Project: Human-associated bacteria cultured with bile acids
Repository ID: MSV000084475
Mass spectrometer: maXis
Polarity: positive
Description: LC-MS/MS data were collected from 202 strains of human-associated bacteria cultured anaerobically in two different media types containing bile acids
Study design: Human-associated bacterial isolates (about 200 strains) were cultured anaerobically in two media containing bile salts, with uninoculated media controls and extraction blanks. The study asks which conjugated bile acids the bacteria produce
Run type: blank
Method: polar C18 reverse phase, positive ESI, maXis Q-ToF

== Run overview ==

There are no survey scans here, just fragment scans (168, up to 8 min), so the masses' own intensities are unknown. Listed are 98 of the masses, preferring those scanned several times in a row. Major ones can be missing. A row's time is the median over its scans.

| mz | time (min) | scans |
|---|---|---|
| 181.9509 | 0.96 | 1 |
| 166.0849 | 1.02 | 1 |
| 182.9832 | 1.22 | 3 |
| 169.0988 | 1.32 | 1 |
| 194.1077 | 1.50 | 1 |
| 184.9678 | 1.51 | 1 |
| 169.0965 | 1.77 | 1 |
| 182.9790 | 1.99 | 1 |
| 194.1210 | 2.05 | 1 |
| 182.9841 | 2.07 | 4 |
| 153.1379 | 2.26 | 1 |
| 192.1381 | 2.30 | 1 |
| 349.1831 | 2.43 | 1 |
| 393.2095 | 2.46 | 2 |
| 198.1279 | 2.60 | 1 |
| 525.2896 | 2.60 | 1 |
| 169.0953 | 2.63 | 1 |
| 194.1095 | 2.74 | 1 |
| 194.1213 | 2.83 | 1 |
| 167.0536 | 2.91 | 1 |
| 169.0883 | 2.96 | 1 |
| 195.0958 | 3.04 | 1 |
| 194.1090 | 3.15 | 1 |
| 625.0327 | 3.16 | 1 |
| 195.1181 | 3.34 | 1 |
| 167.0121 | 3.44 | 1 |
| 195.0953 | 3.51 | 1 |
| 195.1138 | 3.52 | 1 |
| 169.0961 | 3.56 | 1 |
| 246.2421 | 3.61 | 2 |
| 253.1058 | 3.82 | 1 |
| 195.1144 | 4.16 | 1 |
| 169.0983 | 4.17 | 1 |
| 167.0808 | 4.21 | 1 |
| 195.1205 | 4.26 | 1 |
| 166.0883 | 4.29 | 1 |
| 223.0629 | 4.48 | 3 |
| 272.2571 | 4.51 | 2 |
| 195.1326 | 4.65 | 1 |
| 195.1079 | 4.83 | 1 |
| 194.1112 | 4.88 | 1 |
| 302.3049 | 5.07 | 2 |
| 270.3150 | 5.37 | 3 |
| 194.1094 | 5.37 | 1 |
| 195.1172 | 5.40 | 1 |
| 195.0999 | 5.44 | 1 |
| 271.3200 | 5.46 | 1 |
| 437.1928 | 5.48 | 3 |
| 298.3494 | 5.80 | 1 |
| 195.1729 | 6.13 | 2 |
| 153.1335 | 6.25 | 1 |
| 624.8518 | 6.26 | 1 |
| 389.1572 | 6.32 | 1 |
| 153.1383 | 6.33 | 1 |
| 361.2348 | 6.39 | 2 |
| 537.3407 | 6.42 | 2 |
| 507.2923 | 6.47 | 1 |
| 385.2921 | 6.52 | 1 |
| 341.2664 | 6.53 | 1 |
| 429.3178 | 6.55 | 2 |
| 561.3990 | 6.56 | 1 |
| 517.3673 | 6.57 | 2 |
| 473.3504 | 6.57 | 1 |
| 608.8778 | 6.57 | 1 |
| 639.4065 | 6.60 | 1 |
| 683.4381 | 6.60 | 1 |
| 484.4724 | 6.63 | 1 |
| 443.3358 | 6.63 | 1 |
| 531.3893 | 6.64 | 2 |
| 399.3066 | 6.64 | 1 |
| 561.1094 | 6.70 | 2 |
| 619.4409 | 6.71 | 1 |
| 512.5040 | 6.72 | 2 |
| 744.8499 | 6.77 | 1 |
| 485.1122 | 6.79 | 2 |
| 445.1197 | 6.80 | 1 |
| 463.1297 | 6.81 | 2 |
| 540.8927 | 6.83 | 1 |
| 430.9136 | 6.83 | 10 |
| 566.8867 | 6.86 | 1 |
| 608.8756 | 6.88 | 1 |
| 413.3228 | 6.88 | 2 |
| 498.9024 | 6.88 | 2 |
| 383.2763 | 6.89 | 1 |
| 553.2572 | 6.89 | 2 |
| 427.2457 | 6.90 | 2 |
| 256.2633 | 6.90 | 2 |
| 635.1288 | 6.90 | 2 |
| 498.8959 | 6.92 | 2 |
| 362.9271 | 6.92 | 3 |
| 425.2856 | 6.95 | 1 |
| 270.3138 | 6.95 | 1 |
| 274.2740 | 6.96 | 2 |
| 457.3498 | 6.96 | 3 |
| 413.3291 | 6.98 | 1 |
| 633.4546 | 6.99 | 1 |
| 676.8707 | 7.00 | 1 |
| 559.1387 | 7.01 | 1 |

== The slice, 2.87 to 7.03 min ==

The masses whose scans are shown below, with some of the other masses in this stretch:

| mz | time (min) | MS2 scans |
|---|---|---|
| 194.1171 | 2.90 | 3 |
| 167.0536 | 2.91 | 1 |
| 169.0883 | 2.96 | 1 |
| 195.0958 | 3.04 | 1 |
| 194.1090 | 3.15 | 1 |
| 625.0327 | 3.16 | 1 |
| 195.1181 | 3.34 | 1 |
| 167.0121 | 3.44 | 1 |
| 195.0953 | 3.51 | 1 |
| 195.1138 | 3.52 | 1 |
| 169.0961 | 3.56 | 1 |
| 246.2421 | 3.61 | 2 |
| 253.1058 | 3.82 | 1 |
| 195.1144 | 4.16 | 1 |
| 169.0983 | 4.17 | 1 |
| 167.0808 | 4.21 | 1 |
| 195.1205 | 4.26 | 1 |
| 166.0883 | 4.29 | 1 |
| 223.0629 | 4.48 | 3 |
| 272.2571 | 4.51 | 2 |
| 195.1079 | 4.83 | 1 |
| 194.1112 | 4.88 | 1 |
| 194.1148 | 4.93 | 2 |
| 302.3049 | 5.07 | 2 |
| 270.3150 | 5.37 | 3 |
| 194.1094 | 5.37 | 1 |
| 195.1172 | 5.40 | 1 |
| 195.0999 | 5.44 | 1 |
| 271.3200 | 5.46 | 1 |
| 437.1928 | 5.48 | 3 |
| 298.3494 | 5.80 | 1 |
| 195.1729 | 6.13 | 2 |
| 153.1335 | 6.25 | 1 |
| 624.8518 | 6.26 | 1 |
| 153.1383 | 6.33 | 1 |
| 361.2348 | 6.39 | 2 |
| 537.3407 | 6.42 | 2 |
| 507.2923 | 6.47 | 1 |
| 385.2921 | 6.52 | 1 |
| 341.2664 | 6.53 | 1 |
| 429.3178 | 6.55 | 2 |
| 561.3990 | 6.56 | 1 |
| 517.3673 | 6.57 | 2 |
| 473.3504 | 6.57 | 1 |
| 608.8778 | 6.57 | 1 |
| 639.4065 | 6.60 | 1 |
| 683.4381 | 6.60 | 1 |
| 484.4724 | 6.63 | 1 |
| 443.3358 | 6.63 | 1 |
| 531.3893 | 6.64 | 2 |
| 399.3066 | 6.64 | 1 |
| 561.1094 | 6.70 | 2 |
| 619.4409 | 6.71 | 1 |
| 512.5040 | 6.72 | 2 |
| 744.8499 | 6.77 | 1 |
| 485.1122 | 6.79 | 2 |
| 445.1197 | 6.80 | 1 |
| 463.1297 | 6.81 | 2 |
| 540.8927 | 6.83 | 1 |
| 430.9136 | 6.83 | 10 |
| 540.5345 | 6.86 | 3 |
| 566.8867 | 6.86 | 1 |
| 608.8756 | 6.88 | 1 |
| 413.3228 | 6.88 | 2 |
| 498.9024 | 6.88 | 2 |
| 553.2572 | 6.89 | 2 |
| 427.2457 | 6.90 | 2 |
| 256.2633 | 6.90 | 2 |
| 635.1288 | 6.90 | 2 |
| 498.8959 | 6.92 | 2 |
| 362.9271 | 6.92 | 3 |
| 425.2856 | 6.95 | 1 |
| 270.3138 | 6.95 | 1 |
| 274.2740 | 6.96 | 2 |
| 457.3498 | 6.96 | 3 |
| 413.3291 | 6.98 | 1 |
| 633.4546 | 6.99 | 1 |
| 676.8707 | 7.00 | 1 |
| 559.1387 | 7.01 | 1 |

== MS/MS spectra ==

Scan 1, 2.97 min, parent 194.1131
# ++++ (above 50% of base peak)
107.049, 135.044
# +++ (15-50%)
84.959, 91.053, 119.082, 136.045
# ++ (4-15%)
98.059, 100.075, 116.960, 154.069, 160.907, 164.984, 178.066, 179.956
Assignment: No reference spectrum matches. Formula: undetermined. Precursor loses C2H5NO2 to 119.082.

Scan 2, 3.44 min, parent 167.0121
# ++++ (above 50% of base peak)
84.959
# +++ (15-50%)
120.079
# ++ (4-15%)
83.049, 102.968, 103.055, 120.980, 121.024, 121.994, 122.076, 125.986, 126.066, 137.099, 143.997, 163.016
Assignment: Reads as inorganic or metal-containing ion.

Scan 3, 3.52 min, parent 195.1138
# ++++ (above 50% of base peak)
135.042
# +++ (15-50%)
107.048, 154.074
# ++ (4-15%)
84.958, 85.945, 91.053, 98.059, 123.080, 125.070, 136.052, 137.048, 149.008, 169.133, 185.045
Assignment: The ion is C10H15N2O2+. A better scan would help confirm this. Much of the strong signal is not assigned to this ion.

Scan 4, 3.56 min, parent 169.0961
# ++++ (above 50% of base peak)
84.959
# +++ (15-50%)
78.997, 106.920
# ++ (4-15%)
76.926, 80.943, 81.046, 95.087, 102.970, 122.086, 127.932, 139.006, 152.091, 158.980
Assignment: Ion formula probably C8H13N2O2+. A better scan would help confirm this. Much of the strong signal is not assigned to this ion.

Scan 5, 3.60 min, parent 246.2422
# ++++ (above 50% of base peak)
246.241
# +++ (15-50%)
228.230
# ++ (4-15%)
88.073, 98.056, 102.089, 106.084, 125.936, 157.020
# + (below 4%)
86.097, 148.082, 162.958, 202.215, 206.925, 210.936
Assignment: Ion formula probably C14H32NO2+.

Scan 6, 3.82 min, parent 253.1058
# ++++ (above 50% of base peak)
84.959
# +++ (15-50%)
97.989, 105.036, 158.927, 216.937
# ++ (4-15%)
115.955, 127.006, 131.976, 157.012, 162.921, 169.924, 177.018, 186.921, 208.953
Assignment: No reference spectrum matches. Formula: undetermined.

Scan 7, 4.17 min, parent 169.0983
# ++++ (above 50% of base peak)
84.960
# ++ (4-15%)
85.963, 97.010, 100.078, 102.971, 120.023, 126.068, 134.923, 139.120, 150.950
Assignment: Ion formula probably C8H13N2O2+. A better scan would help confirm this. Much of the strong signal is not assigned to this ion.

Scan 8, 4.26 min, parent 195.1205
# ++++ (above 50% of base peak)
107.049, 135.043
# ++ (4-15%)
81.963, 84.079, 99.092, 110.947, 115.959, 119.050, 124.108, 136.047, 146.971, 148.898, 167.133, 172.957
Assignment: The ion is C11H16NO2+. The selected precursor is its M+1 isotope peak.

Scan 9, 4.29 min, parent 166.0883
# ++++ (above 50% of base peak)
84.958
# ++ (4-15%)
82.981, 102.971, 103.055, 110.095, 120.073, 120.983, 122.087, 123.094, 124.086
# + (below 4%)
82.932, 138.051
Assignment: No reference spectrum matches. Formula: undetermined. By mass alone: 103.055 C8H7+.

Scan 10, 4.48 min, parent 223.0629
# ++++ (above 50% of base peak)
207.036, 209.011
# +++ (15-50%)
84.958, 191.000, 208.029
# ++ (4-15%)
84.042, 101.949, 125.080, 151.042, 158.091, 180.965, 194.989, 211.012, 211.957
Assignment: Ion formula probably C9H19S3+. A better scan would help confirm this. Much of the strong signal is not assigned to this ion.

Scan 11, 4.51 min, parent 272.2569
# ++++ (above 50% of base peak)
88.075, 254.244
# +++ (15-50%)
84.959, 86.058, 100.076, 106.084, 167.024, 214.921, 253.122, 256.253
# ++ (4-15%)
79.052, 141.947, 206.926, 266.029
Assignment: The ion is C16H34NO2+. A better scan would help confirm this. Much of the strong signal is not assigned to this ion.

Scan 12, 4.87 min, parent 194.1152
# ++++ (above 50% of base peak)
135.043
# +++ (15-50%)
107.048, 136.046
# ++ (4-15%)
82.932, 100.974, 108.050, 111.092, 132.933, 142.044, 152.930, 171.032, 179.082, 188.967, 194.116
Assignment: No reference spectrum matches. Formula: undetermined. Precursor loses C3H9N to 135.043.

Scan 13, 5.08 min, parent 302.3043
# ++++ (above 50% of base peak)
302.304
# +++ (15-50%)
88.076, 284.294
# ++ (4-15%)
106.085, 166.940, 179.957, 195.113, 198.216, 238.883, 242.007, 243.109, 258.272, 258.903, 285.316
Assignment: Ion formula probably C18H40NO2+.

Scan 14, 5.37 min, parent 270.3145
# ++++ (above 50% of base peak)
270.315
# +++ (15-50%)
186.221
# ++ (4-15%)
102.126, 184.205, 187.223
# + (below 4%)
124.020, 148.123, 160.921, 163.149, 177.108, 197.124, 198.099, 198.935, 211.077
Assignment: The ion is C18H40N+. A better scan would help confirm this.
Fragment ions:
- 184.205 C12H26N+
- 186.221 C12H28N+
- 270.315 precursor

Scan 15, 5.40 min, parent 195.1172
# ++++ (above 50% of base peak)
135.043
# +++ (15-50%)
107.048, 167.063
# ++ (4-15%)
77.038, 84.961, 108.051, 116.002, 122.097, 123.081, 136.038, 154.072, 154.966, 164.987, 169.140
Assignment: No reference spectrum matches. Formula: undetermined. By mass alone: 77.038 C6H5+.

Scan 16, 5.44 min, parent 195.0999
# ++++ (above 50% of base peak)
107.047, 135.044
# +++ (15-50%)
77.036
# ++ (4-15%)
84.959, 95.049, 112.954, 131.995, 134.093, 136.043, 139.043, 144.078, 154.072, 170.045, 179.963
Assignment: Ion formula probably C9H16NaO3+. A better scan would help confirm this.
Fragment ions:
- 95.049 C6H7O+
- 107.047 C5H8NaO+

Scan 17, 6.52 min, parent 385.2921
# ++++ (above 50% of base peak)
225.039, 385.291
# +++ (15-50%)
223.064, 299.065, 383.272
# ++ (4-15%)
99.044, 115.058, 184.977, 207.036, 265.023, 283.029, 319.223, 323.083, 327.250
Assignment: Reads as siloxane background ion. A better scan would help confirm this.

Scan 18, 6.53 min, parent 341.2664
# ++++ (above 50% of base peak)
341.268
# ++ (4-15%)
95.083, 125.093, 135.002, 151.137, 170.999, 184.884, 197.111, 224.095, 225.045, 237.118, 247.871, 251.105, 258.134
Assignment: Ion formula probably C20H37O4+. A better scan would help confirm this.

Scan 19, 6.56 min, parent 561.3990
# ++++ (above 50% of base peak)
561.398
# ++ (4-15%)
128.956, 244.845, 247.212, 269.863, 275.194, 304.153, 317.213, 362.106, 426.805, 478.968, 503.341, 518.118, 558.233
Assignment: Ion formula probably C28H58NaO9+. A better scan would help confirm this.

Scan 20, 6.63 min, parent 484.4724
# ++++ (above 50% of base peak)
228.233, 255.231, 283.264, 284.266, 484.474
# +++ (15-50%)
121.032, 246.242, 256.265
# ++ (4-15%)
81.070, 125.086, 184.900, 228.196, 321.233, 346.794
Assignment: Ion formula probably C30H62NO3+.
Fragment ions:
- 81.070 C6H9+
- 228.196 C13H26NO2+
- 228.233 C14H30NO+
- 246.242 C14H32NO2+
- 255.231 C16H31O2+
- 256.265 C16H34NO+
- 283.264 C18H35O2+
- 484.474 precursor

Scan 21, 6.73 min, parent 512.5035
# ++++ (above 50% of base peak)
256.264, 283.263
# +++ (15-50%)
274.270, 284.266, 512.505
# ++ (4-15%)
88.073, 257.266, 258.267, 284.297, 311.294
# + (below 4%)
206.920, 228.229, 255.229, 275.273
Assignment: The ion is C32H66NO3+. A better scan would help confirm this.
Fragment ions:
- 256.264 C16H34NO+
- 283.263 C18H35O2+
- 311.294 C20H39O2+
- 512.505 precursor

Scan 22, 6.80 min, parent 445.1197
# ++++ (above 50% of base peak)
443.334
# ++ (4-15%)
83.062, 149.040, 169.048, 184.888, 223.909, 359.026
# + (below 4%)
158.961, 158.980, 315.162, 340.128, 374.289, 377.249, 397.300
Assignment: Ion formula probably C23H20F3N2O2S+. Another ion of the same compound would help confirm this. Much of the strong signal is not assigned to this ion.

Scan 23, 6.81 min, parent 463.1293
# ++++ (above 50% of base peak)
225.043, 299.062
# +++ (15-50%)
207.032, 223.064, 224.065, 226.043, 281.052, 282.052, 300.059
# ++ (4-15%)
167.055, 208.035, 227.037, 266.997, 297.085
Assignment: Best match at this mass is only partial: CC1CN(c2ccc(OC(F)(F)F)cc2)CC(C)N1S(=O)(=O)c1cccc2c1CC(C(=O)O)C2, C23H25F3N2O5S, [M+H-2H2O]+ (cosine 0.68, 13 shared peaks). Formula: undetermined.

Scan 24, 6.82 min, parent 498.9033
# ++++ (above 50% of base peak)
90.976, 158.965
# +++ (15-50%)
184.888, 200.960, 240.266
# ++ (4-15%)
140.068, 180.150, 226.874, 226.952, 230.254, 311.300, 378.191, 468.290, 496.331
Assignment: Reads as salt cluster ion. A better scan would help confirm this.

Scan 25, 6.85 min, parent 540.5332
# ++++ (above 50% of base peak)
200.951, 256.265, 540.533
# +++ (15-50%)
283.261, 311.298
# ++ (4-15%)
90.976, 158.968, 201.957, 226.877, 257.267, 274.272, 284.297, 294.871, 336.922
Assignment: Ion formula probably C34H70NO3+. A better scan would help confirm this.

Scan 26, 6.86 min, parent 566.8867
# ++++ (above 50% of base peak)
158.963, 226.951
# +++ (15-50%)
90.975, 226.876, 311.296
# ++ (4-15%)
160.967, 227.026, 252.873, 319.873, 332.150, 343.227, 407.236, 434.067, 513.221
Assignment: Reads as salt cluster ion. A better scan would help confirm this.

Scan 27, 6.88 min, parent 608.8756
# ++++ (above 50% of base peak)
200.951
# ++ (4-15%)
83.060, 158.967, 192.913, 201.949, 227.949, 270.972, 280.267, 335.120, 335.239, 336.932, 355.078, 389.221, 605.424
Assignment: Reads as inorganic or metal-containing ion. A better scan would help confirm this.

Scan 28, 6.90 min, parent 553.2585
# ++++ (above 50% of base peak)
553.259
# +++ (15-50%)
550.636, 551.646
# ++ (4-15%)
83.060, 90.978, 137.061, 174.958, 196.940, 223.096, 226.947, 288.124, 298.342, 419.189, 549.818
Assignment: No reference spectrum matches. Formula: undetermined. By mass alone: 137.061 C8H9O2+, 83.060 C4H7N2+.

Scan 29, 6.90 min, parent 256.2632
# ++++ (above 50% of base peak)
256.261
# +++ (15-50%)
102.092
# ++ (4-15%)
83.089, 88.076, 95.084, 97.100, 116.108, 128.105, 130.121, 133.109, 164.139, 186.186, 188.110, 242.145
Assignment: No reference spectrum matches. Formula: undetermined. By mass alone: 102.092 C5H12NO+, 88.076 C4H10NO+.

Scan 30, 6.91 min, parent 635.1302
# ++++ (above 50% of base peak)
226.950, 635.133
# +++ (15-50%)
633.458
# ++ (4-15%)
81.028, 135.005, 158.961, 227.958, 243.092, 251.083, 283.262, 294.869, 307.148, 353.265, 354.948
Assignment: Reads as inorganic or metal-containing ion. A better scan would help confirm this.

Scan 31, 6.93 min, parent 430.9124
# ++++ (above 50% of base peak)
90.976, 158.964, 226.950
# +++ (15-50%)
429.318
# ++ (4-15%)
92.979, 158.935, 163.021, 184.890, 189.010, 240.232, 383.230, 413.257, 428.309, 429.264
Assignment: Reads as salt cluster ion.

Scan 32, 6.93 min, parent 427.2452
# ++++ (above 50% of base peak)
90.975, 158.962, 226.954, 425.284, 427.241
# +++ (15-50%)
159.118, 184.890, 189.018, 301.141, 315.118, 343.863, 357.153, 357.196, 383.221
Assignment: Ion formula probably C24H36NaO5+. A better scan would help confirm this.

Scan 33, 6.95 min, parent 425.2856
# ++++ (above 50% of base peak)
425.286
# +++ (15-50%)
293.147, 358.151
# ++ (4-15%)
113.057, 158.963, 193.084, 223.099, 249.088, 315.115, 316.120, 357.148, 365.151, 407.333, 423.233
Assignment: Ion formula probably C22H42NaO6+. A better scan would help confirm this.

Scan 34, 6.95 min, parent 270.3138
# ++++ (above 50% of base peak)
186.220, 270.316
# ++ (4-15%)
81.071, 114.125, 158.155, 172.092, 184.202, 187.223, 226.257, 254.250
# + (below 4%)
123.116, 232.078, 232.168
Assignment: The ion is C18H40N+. A better scan would help confirm this.

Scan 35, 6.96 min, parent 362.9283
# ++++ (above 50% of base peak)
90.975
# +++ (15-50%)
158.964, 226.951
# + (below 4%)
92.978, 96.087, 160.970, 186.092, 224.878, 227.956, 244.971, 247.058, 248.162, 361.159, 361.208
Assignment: Reads as salt cluster ion.

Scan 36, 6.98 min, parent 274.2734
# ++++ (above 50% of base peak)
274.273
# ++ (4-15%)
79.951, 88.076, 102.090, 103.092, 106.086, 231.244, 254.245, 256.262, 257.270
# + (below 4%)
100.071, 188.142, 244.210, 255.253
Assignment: The ion is C16H36NO2+.

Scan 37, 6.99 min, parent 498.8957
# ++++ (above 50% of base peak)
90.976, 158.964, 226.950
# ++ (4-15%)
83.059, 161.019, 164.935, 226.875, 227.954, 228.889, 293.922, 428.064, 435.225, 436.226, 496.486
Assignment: Reads as inorganic or metal-containing ion.

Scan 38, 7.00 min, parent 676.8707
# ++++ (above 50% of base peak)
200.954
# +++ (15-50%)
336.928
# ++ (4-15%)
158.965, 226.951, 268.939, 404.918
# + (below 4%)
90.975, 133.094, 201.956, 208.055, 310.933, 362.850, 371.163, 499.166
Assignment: Reads as inorganic or metal-containing ion.

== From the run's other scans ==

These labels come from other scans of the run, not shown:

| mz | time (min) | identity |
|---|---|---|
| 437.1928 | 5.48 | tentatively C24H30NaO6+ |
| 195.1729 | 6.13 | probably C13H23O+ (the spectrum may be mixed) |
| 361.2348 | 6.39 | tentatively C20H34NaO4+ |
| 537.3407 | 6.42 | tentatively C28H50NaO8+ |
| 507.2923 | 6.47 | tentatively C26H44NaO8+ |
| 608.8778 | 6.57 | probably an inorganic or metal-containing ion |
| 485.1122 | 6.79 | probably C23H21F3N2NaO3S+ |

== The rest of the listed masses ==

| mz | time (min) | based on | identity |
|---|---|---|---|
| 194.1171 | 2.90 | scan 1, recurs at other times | unknown (perhaps background, or a peak's tail) |
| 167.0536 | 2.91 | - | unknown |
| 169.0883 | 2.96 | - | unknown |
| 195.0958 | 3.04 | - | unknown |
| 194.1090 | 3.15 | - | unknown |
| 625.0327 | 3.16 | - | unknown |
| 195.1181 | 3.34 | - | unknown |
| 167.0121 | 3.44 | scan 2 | probably an inorganic or metal-containing ion |
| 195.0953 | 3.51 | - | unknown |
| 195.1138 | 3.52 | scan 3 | probably C10H15N2O2+ (the spectrum may be mixed) |
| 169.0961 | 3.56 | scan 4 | tentatively C8H13N2O2+ (the spectrum may be mixed) |
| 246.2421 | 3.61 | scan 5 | tentatively C14H32NO2+ |
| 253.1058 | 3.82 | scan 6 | unknown |
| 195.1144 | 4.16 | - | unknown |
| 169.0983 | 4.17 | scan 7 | tentatively C8H13N2O2+ (the spectrum may be mixed) |
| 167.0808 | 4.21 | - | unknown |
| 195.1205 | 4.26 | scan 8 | perhaps an isotope peak of C11H16NO2+ |
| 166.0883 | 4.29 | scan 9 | unknown |
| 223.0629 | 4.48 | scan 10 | tentatively C9H19S3+ (the spectrum may be mixed) |
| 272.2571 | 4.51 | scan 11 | probably C16H34NO2+ (the spectrum may be mixed) |
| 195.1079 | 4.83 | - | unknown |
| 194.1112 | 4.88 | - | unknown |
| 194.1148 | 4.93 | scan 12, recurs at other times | unknown (perhaps background, or a peak's tail) |
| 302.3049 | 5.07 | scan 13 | tentatively C18H40NO2+ |
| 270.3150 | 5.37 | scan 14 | probably C18H40N+ |
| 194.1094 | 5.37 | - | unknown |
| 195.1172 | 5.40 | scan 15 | unknown |
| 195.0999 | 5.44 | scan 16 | tentatively C9H16NaO3+ |
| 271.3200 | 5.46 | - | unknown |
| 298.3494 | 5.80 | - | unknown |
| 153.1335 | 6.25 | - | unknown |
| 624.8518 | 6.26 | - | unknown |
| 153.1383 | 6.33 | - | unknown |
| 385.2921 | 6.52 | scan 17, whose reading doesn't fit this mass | unknown |
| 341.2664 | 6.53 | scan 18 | tentatively C20H37O4+ |
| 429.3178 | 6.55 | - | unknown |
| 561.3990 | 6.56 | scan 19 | tentatively C28H58NaO9+ |
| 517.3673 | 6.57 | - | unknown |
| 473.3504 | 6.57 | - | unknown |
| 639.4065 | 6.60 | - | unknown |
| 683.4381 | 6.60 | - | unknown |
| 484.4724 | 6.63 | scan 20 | tentatively C30H62NO3+ |
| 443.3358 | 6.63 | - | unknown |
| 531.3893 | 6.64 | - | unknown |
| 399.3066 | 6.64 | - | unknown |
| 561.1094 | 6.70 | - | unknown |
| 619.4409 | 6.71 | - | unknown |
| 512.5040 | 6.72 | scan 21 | probably C32H66NO3+ |
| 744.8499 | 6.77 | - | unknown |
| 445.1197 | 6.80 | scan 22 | tentatively C23H20F3N2O2S+ (the spectrum may be mixed) |
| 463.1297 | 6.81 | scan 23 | unknown |
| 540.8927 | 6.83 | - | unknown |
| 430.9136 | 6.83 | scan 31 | probably a salt cluster ion |
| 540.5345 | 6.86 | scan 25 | tentatively C34H70NO3+ |
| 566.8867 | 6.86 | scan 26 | probably a salt cluster ion |
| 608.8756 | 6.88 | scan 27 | probably an inorganic or metal-containing ion |
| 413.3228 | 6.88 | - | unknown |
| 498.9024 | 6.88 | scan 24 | probably a salt cluster ion |
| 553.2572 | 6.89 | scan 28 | unknown |
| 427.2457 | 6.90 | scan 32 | tentatively C24H36NaO5+ |
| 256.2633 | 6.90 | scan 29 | unknown |
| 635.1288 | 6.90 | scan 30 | probably an inorganic or metal-containing ion |
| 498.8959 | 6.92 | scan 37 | probably an inorganic or metal-containing ion |
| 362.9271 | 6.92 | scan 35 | probably a salt cluster ion |
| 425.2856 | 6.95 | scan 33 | tentatively C22H42NaO6+ |
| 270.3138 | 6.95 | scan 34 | probably C18H40N+ |
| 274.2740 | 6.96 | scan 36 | probably C16H36NO2+ |
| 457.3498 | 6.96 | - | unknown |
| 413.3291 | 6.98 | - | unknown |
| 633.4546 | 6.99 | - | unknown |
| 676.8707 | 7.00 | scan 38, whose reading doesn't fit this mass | unknown |
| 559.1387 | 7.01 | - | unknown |